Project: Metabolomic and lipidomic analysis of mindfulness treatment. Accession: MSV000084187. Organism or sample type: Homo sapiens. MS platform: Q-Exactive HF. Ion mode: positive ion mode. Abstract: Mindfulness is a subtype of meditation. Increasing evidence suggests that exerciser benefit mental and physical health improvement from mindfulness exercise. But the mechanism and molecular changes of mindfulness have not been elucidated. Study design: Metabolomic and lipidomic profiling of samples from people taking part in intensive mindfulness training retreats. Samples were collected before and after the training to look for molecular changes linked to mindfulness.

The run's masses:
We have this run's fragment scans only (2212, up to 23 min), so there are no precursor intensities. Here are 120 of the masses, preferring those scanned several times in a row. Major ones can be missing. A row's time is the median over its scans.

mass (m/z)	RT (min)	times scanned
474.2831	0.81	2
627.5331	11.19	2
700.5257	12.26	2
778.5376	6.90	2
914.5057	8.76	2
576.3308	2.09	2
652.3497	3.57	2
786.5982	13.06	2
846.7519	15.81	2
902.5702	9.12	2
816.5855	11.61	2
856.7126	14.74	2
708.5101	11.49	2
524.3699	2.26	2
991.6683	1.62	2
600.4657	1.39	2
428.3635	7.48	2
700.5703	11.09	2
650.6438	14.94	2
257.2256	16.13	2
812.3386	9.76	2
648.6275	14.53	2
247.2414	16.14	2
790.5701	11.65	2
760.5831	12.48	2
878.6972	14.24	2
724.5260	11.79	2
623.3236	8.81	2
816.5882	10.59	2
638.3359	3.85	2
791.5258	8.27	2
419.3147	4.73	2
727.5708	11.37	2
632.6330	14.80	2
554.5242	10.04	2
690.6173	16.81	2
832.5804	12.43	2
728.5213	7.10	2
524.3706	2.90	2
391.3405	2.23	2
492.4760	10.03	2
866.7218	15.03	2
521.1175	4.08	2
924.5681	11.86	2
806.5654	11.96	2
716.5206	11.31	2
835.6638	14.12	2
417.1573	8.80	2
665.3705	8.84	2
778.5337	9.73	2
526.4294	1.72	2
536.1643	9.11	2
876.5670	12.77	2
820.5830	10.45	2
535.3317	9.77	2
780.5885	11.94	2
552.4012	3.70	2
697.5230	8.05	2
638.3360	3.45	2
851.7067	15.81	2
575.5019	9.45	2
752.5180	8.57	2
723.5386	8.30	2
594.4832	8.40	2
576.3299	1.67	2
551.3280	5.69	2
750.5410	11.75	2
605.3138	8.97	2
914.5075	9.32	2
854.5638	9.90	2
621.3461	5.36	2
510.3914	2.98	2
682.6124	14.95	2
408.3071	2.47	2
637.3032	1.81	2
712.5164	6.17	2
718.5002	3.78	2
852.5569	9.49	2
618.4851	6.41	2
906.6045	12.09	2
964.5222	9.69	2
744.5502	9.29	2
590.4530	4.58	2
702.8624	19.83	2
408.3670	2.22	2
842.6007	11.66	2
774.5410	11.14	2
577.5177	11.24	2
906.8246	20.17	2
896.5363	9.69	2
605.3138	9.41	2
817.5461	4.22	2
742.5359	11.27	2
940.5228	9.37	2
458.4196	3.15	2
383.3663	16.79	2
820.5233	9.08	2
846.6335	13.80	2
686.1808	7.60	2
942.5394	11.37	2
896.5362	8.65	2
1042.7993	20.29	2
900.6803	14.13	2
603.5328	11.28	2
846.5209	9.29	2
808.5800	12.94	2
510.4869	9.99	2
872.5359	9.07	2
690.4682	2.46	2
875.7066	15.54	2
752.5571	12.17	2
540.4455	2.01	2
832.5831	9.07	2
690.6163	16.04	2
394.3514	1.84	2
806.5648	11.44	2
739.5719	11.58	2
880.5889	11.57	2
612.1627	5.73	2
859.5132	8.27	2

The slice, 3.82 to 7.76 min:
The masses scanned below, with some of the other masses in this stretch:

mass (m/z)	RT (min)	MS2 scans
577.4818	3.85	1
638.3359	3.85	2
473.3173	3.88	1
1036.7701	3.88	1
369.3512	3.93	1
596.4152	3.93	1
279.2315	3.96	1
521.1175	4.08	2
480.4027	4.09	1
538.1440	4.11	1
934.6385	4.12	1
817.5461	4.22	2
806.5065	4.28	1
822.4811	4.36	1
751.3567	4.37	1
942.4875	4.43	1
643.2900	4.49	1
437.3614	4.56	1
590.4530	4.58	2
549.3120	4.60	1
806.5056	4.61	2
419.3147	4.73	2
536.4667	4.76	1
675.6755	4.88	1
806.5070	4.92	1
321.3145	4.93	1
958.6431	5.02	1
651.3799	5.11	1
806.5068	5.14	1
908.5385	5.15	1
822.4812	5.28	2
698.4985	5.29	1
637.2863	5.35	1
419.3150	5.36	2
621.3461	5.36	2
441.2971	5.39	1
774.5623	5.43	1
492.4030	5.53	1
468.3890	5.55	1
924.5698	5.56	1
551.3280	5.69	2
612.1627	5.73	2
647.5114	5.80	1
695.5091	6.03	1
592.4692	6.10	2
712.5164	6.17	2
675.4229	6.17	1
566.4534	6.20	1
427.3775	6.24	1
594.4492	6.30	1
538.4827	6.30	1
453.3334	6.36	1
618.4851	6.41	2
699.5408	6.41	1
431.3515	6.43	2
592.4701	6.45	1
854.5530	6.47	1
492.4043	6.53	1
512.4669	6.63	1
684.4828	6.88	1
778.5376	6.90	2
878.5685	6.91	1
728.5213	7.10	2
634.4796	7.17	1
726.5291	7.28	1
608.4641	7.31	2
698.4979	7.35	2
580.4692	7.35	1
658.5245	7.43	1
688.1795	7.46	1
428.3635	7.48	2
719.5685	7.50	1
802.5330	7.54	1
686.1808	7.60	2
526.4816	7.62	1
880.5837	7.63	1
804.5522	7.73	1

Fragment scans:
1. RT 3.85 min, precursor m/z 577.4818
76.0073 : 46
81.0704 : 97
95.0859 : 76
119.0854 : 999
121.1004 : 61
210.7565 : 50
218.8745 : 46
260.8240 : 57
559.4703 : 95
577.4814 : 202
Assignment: Best ion formula, uncertain: C36H65O5+. Confidence 0.83.
Peak assignments: 577.4814: precursor; 559.4703: C36H63O4+; 121.1004: C9H13+; 119.0854: C9H11+; 95.0859: C7H11+; 81.0704: C6H9+

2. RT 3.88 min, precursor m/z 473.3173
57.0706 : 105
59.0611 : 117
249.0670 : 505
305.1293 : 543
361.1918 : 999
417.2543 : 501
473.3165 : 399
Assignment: Likely formula C29H45O3P ([M+H]+, ion C29H46O3P+). Confidence 0.91. Likely class: Benzene and substituted derivatives.
Candidates for C29H45O3P [M+H]+, with the chance of each: CC(C)(C)c1ccc(OP(C)(=O)Oc2ccc(C(C)(C)C)cc2C(C)(C)C)c(C(C)(C)C)c1 (0.25); bis(2,4-ditert-butylphenyl) methyl phosphite, COP(Oc1ccc(C(C)(C)C)cc1C(C)(C)C)Oc1ccc(C(C)(C)C)cc1C(C)(C)C (0.14); Cc1cc(C(C)(C)C)c(OP(O)Oc2ccc(C(C)(C)C)cc2C(C)(C)C)c(C(C)(C)C)c1 (0.11); not listed (0.50)
Peak assignments: 473.3165: precursor; 417.2543: C25H38O3P+; 361.1918: C21H30O3P+; 305.1293: C17H22O3P+; 249.0670: C13H14O3P+; 57.0706: C4H9+

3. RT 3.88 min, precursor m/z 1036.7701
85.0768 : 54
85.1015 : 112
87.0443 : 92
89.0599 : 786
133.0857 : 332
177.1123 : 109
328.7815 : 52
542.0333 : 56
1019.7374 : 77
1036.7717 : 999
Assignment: Likely formula C52H106O18 ([M+NH4]+, ion C52H110NO18+). Confidence 0.81.
Candidates for C52H106O18 [M+NH4]+, with the chance of each: CCCCCCCCCCCCCCCCCCOCCOCCOCCOCCOCCOCCOCCOCCOCCOCCOCCOCCOCCOCCOCCOCCOCCO (0.48); not listed (0.52)
Peak assignments: 1036.7717: precursor; 177.1123: C8H17O4+; 133.0857: C6H13O3+; 89.0599: C4H9O2+; 87.0443: C4H7O2+; 85.1015: C6H13+

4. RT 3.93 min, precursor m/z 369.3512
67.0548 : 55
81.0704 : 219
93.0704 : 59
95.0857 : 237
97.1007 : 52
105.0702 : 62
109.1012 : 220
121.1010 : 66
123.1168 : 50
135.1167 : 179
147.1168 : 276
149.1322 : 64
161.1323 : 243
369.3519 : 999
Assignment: Composition C27H45+; not identified further. Confidence 1.00. Likely class: Steroids and steroid derivatives.
Peak assignments: 369.3519: precursor; 161.1323: C12H17+; 149.1322: C11H17+; 147.1168: C11H15+; 135.1167: C10H15+; 123.1168: C9H15+; 121.1010: C9H13+; 109.1012: C8H13+; 105.0702: C8H9+; 97.1007: C7H13+; 95.0857: C7H11+; 93.0704: C7H9+; 81.0704: C6H9+; 67.0548: C5H7+

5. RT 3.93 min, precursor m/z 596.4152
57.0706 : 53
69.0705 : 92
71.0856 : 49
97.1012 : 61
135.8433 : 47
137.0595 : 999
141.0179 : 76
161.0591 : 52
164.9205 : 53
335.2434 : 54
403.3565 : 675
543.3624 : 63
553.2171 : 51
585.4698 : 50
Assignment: Likely formula C33H54O8 ([M+NH4]+, ion C33H58NO8+). Confidence 0.94.
Peak assignments: 403.3565: C27H47O2+; 335.2434: C17H35O6+; 161.0591: C10H9O2+; 141.0179: C6H5O4+; 137.0595: C8H9O2+; 97.1012: C7H13+; 71.0856: C5H11+; 69.0705: C5H9+; 57.0706: C4H9+

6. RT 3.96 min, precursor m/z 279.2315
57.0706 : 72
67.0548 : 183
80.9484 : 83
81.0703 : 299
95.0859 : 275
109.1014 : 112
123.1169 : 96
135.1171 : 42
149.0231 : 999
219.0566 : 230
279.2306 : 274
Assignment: Composition C18H31O2+; not identified further.

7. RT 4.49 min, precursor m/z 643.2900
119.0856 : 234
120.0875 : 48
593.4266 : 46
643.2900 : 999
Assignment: Likely formula C33H50O7P2 ([M+Na]+, ion C33H50NaO7P2+). Another ion of the same compound would help confirm this. Confidence 0.74.
Peak assignments: 643.2900: precursor; 119.0856: C9H11+

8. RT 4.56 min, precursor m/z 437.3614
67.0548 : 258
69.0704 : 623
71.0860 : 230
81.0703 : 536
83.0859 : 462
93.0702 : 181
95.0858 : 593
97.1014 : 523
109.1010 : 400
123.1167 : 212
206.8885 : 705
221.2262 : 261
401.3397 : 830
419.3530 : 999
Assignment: Composition C27H49O4+; not identified further. Confidence 0.95.
Peak assignments: 419.3530: C27H47O3+; 221.2262: C16H29+; 123.1167: C9H15+; 109.1010: C8H13+; 97.1014: C7H13+; 95.0858: C7H11+; 93.0702: C7H9+; 83.0859: C6H11+; 81.0703: C6H9+; 71.0860: C5H11+; 69.0704: C5H9+; 67.0548: C5H7+

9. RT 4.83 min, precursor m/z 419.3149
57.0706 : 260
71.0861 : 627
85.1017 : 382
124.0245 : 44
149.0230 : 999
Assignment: Best formula C26H42O4 as [M+H]+; not identified further.
Peak assignments: 149.0230: C8H5O3+; 85.1017: C6H13+; 71.0861: C5H11+; 57.0706: C4H9+

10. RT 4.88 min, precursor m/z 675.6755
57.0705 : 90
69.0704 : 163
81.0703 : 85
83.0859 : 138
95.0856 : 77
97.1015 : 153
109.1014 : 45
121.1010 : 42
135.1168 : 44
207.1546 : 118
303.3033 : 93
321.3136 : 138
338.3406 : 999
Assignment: Composition C44H87N2O2+; not identified further. Confidence 0.99. Likely class: Fatty Acyls.
Peak assignments: 338.3406: C22H44NO+; 135.1168: C10H15+; 121.1010: C9H13+; 109.1014: C8H13+; 97.1015: C7H13+; 95.0856: C7H11+; 83.0859: C6H11+; 81.0703: C6H9+; 69.0704: C5H9+; 57.0705: C4H9+

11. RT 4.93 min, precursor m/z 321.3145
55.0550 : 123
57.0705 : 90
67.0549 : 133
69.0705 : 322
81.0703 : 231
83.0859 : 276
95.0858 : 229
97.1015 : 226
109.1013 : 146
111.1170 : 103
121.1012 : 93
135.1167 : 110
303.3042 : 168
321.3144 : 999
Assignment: Composition C22H41O+; not identified further. Possibly formed in the source. Confidence 1.00.
Peak assignments: 321.3144: precursor; 303.3042: C22H39+; 135.1167: C10H15+; 121.1012: C9H13+; 111.1170: C8H15+; 109.1013: C8H13+; 97.1015: C7H13+; 95.0858: C7H11+; 83.0859: C6H11+; 81.0703: C6H9+; 69.0705: C5H9+; 67.0549: C5H7+; 57.0705: C4H9+; 55.0550: C4H7+

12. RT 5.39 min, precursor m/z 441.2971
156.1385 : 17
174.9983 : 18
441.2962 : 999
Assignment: Composition C26H42NaO4+; not identified further. Another ion of the same compound would help confirm this.

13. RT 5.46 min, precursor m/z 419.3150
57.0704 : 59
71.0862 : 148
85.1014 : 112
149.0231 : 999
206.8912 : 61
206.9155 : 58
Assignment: C26H43O4+ fits the precursor's mass; [M+H]+ of C26H42O4. Structure not assigned.
Peak assignments: 149.0231: C8H5O3+; 85.1014: C6H13+; 71.0862: C5H11+; 57.0704: C4H9+

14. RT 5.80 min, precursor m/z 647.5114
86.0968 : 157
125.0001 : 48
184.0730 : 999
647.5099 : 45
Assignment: Level 3: SM 30:1;O2 | C35H71N2O6P | [M+H]+.
Peak assignments: 647.5099: precursor; 184.0730: C5H15NO4P+; 125.0001: C2H6O4P+; 86.0968: C5H12N+

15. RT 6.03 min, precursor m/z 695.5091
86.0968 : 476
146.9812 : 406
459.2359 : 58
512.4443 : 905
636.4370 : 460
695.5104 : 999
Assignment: Likely formula C37H73N2O6P ([M+Na]+, ion C37H73N2NaO6P+). Confidence 0.98. Likely class: Sphingolipids.
Peak assignments: 695.5104: precursor; 636.4370: C34H64NNaO6P+; 512.4443: C32H59NNaO2+; 86.0968: C5H12N+

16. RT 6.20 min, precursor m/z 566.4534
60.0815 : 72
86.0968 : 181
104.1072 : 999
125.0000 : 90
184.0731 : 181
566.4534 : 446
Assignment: Composition C30H65NO6P+; not identified further. Confidence 1.00.
Peak assignments: 566.4534: precursor; 184.0731: C5H15NO4P+; 125.0000: C2H6O4P+; 104.1072: C5H14NO+; 86.0968: C5H12N+; 60.0815: C3H10N+

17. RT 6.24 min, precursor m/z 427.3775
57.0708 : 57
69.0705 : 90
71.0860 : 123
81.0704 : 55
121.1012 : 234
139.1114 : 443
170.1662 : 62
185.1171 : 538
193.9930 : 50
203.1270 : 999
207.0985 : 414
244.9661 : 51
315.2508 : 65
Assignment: Likely formula C26H50O4 ([M+H]+, ion C26H51O4+). Confidence 0.93. Likely class: Fatty Acyls.
Candidates for C26H50O4 [M+H]+, with the chance of each: bis (2ethylhexyl) sebacate, CCCCC(CC)COC(=O)CCCCCCCCC(=O)OCC(CC)CCCC (0.11); Dioctyl sebacate, CCCCCCCCOC(=O)CCCCCCCCC(=O)OCCCCCCCC (0.08); not listed (0.81)
Peak assignments: 203.1270: C10H19O4+; 185.1171: C10H17O3+; 139.1114: C9H15O+; 121.1012: C9H13+; 81.0704: C6H9+; 71.0860: C5H11+; 69.0705: C5H9+; 57.0708: C4H9+

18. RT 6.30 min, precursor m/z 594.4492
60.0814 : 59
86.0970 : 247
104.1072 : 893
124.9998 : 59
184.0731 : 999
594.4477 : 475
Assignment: LPC 23:0, C31H64NO7P, [M+H]+; lysophosphatidylcholine by its class-specific fragments.
Peak assignments: 594.4477: precursor; 184.0731: C5H15NO4P+; 124.9998: C2H6O4P+; 104.1072: C5H14NO+; 86.0970: C5H12N+; 60.0814: C3H10N+

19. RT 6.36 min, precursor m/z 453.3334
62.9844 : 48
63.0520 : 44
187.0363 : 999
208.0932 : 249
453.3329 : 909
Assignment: Composition C28H46NaO3+; not identified further. Another ion of the same compound would help confirm this. Confidence 0.93.
Peak assignments: 453.3329: precursor; 187.0363: C9H8NaO3+; 62.9844: C2NaO+

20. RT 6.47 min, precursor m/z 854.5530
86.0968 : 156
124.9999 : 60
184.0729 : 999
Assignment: Tentatively the lipid PC 38:6;O3 (C46H80NO11P, [M+H]+). Confidence 0.63.
Peak assignments: 184.0729: C5H15NO4P+; 124.9999: C2H6O4P+; 86.0968: C5H12N+

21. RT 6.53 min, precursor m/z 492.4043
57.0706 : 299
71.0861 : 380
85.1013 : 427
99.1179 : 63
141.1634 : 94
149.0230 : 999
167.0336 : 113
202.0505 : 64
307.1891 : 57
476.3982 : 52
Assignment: Likely formula C30H50O4 ([M+NH4]+, ion C30H54NO4+). Confidence 0.93. Likely class: Benzene and substituted derivatives.
Candidates for C30H50O4 [M+NH4]+, with the chance of each: Diundecyl phthalate, CCCCCCCCCCCOC(=O)c1ccccc1C(=O)OCCCCCCCCCCC (0.15); bis(9-methyldecyl) benzene-1,2-dicarboxylate, CC(C)CCCCCCCCOC(=O)c1ccccc1C(=O)OCCCCCCCCC(C)C (0.11); 1-O-decyl 2-O-dodecyl benzene-1,2-dicarboxylate, CCCCCCCCCCCCOC(=O)c1ccccc1C(=O)OCCCCCCCCCC (0.04); not listed (0.70)
Peak assignments: 167.0336: C8H7O4+; 149.0230: C8H5O3+; 141.1634: C10H21+; 99.1179: C7H15+; 85.1013: C6H13+; 71.0861: C5H11+; 57.0706: C4H9+

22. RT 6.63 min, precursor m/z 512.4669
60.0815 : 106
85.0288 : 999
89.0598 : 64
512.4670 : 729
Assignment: Lipid: CAR 24:0 (C31H61NO4, [M+H]+).
Peak assignments: 512.4670: precursor; 85.0288: C4H5O2+; 60.0815: C3H10N+

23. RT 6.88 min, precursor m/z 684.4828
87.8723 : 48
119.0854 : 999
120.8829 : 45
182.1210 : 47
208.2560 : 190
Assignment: Best ion formula, uncertain: C41H66NO7+. Confidence 0.81.
Peak assignments: 119.0854: C9H11+

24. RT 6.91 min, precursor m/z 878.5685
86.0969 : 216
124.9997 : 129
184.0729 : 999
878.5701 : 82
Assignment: PC 44:12, C52H80NO8P, [M+H]+; phosphatidylcholine by its class-specific fragments.
Peak assignments: 878.5701: precursor; 184.0729: C5H15NO4P+; 124.9997: C2H6O4P+; 86.0969: C5H12N+

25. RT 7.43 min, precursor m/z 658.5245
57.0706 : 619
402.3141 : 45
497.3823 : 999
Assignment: Best ion formula, uncertain: C37H72NO8+. Confidence 0.66.
Candidates for C37H68O8 [M+NH4]+, with the chance of each: CCCCC(CC)C(=O)OCC(COC(=O)C(CC)CCCC)(COC(=O)C(CC)CCCC)COC(=O)C(CC)CCCC (0.22); not listed (0.78)
Peak assignments: 497.3823: C29H53O6+; 57.0706: C4H9+

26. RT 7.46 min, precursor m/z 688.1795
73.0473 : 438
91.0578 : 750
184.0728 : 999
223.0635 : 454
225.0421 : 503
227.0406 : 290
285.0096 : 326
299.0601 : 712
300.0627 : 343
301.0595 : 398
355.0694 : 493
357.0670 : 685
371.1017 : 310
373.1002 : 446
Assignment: Likely siloxane background ion. Confidence 0.95.

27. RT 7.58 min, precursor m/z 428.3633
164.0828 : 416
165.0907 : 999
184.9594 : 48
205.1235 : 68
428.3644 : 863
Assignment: Ranked ion formulas (unconfirmed): C27H46N3O+, score 0.15.

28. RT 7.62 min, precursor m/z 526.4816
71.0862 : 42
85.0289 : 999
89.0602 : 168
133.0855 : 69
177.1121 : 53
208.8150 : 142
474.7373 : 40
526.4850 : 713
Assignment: Composition C32H64NO4+; not identified further. Confidence 0.99. Likely class: Fatty Acyls.
Peak assignments: 526.4850: precursor; 85.0289: C4H5O2+; 71.0862: C5H11+

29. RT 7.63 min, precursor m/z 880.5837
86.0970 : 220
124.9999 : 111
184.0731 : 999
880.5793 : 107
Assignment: Level 3: PC 44:11 | C52H82NO8P | [M+H]+. Only the total of carbons and double bonds is known.
Peak assignments: 880.5793: precursor; 184.0731: C5H15NO4P+; 124.9999: C2H6O4P+; 86.0970: C5H12N+

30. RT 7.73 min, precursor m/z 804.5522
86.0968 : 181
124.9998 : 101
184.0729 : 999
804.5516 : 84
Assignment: PC 38:7, C46H78NO8P, [M+H]+; phosphatidylcholine by its class-specific fragments.
Peak assignments: 804.5516: precursor; 184.0729: C5H15NO4P+; 124.9998: C2H6O4P+; 86.0968: C5H12N+

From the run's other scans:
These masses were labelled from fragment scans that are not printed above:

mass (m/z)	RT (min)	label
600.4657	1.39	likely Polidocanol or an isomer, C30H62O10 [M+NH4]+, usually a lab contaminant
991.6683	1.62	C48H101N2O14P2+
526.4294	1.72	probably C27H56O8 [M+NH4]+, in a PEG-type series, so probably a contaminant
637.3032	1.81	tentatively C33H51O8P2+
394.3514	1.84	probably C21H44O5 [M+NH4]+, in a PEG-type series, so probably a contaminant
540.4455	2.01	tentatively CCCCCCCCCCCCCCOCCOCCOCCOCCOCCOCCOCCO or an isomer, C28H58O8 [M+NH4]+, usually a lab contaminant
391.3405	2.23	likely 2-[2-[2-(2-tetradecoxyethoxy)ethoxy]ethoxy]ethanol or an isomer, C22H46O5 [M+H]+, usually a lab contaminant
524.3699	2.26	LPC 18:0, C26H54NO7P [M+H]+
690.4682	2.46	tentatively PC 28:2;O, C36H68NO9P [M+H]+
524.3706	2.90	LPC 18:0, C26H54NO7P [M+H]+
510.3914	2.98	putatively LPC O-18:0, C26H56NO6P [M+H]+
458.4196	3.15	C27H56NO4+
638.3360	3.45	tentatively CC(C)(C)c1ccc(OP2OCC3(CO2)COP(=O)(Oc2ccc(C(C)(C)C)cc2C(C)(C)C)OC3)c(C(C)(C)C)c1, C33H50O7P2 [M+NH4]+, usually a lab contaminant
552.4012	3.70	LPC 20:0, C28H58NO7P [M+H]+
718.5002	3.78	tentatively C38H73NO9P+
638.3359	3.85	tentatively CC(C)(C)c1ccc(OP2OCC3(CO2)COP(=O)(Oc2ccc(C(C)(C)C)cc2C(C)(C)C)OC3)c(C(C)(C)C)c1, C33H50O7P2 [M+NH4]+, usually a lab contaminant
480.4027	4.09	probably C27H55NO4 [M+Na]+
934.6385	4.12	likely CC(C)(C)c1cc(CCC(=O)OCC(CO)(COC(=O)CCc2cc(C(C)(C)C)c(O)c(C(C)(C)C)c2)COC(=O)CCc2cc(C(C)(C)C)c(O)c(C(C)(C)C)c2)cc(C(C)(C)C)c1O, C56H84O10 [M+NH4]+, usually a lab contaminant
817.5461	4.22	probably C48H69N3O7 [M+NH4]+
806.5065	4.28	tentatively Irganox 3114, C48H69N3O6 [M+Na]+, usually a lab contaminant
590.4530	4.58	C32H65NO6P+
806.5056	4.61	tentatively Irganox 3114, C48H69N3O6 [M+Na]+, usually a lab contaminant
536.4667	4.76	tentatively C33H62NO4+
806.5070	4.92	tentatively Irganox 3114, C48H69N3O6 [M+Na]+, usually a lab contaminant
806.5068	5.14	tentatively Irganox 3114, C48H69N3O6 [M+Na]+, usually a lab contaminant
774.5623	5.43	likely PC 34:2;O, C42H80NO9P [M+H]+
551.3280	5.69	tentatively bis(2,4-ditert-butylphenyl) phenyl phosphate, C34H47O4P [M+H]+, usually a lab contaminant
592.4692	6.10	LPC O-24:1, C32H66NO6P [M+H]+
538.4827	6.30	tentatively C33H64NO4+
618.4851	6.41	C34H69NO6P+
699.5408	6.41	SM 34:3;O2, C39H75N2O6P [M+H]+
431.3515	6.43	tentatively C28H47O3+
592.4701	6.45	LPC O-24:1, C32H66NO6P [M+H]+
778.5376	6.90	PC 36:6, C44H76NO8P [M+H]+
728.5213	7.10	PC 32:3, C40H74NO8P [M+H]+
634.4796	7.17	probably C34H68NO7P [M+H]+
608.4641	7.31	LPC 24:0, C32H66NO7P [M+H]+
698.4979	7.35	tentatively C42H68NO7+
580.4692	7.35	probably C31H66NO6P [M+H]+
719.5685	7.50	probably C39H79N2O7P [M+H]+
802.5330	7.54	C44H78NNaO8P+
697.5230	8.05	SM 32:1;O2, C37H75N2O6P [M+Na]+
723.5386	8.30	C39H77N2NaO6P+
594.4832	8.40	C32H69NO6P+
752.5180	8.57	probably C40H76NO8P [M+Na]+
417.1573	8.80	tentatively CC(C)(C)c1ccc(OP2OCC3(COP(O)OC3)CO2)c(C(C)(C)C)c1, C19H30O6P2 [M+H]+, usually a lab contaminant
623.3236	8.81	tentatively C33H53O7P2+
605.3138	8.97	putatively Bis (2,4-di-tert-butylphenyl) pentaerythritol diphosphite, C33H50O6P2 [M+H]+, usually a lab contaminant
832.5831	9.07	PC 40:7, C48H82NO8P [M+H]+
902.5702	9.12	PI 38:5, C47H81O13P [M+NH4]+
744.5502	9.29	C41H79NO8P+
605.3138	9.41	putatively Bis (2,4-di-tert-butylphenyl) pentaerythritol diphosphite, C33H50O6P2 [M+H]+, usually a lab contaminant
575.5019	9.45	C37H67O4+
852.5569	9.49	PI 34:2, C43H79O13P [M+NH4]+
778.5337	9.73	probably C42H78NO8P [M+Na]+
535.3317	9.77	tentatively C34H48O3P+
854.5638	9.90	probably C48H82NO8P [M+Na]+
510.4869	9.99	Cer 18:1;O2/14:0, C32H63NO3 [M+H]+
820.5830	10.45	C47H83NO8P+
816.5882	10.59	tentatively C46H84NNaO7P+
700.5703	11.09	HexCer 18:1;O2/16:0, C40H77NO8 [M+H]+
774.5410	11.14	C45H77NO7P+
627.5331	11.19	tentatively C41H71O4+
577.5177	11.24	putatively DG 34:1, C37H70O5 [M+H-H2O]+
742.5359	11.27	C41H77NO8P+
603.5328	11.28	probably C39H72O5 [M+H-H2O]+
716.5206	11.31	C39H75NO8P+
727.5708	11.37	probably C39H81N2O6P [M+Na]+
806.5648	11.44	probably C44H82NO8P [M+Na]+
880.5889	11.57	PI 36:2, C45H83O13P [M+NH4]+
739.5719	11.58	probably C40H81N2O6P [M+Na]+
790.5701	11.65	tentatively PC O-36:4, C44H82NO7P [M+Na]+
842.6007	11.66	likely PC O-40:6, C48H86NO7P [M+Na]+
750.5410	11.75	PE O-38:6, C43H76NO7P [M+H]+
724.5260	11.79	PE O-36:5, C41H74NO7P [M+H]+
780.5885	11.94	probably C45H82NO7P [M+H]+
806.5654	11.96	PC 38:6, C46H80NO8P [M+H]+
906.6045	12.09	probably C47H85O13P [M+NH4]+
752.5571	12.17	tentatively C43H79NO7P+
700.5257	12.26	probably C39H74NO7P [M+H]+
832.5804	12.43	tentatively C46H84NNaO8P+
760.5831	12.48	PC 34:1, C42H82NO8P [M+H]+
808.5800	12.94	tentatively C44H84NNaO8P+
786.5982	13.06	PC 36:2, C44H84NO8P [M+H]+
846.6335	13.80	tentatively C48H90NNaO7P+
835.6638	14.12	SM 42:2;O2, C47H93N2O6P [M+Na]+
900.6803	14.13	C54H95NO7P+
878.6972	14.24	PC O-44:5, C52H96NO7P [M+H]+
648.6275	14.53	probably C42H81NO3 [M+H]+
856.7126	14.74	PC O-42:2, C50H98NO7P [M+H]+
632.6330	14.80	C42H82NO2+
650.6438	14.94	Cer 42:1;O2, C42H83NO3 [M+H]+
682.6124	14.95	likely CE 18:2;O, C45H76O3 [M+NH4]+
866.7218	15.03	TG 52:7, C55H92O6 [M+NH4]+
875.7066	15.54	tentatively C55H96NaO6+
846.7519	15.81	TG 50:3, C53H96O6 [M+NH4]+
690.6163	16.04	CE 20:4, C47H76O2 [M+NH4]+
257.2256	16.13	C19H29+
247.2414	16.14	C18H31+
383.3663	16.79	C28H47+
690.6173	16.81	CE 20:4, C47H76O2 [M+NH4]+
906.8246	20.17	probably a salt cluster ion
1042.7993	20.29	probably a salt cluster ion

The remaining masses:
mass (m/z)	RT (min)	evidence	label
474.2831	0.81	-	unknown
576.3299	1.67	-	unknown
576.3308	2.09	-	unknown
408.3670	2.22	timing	probably [M+NH4]+ of the molecule that gives 391.3405 (C22H46O5), usually a lab contaminant
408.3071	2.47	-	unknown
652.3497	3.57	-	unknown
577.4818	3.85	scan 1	tentatively C36H65O5+
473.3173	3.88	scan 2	probably C29H45O3P [M+H]+
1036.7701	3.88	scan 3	probably C52H106O18 [M+NH4]+
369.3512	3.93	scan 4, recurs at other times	C27H45+ (perhaps background, or a peak's tail)
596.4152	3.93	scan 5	probably C33H54O8 [M+NH4]+
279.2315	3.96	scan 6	probably C18H31O2+
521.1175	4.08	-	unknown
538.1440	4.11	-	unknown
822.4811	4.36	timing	probably [M+K]+ of the molecule that gives 806.5065 (tentatively Irganox 3114), usually a lab contaminant
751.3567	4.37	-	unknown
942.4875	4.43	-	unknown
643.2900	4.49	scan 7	probably C33H50O7P2 [M+Na]+
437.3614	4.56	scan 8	C27H49O4+
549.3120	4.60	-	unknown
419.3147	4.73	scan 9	probably C26H42O4 [M+H]+
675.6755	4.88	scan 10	C44H87N2O2+
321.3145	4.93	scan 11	C22H41O+
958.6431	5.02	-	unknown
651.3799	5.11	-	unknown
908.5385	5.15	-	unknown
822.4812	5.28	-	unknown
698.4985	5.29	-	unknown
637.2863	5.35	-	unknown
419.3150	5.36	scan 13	probably C26H42O4 [M+H]+
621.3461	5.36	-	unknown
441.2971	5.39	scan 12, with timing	probably [M+Na]+ of the molecule that gives 419.3150 (C26H42O4)
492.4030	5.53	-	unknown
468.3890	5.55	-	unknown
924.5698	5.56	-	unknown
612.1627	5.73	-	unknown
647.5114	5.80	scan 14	SM 30:1;O2, C35H71N2O6P [M+H]+
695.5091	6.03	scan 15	probably C37H73N2O6P [M+Na]+
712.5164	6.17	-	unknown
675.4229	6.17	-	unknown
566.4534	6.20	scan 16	C30H65NO6P+
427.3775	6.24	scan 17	probably C26H50O4 [M+H]+
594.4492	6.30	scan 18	LPC 23:0, C31H64NO7P [M+H]+
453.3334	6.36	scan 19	probably C28H46NaO3+
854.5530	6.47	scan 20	tentatively PC 38:6;O3, C46H80NO11P [M+H]+
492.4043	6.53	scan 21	probably C30H50O4 [M+NH4]+
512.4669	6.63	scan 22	CAR 24:0, C31H61NO4 [M+H]+
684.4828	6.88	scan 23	tentatively C41H66NO7+
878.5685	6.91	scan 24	PC 44:12, C52H80NO8P [M+H]+
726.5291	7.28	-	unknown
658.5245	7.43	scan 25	tentatively C37H72NO8+
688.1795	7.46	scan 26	probably a siloxane background ion
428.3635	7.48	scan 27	unknown
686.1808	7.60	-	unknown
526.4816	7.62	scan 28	C32H64NO4+
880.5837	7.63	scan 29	PC 44:11, C52H82NO8P [M+H]+
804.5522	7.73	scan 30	PC 38:7, C46H78NO8P [M+H]+
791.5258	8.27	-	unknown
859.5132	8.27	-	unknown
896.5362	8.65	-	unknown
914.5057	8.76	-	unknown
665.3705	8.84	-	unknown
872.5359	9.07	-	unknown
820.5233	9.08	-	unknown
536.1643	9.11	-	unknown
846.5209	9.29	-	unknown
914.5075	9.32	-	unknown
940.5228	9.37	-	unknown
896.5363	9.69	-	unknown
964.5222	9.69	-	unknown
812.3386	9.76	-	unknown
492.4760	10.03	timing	probably [M+H-H2O]+ of the molecule that gives 510.4869 (Cer 18:1;O2/14:0)
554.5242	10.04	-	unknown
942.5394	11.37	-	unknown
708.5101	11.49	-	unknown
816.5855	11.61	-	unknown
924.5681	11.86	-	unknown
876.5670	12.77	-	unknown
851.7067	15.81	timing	probably [M+Na]+ of the molecule that gives 846.7519 (TG 50:3)
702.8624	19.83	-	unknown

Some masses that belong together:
- At 2.23 min, 2 masses probably come from one molecule, likely 2-[2-[2-(2-tetradecoxyethoxy)ethoxy]ethoxy]ethanol or an isomer (C22H46O5), usually a lab contaminant: 391.3405 [M+H]+ and 408.3670 [M+NH4]+.
- At 4.28 min, 2 masses probably come from one molecule, tentatively Irganox 3114 (C48H69N3O6), usually a lab contaminant: 806.5065 [M+Na]+ and 822.4811 [M+K]+.
- At 5.36 min, 2 masses probably come from one molecule, C26H42O4: 419.3150 [M+H]+ and 441.2971 [M+Na]+.
- At 9.99 min, 2 masses probably come from one molecule, Cer 18:1;O2/14:0 (C32H63NO3): 510.4869 [M+H]+ and 492.4760 [M+H-H2O]+.
- At 15.81 min, 2 masses probably come from one molecule, TG 50:3 (C53H96O6): 846.7519 [M+NH4]+ and 851.7067 [M+Na]+.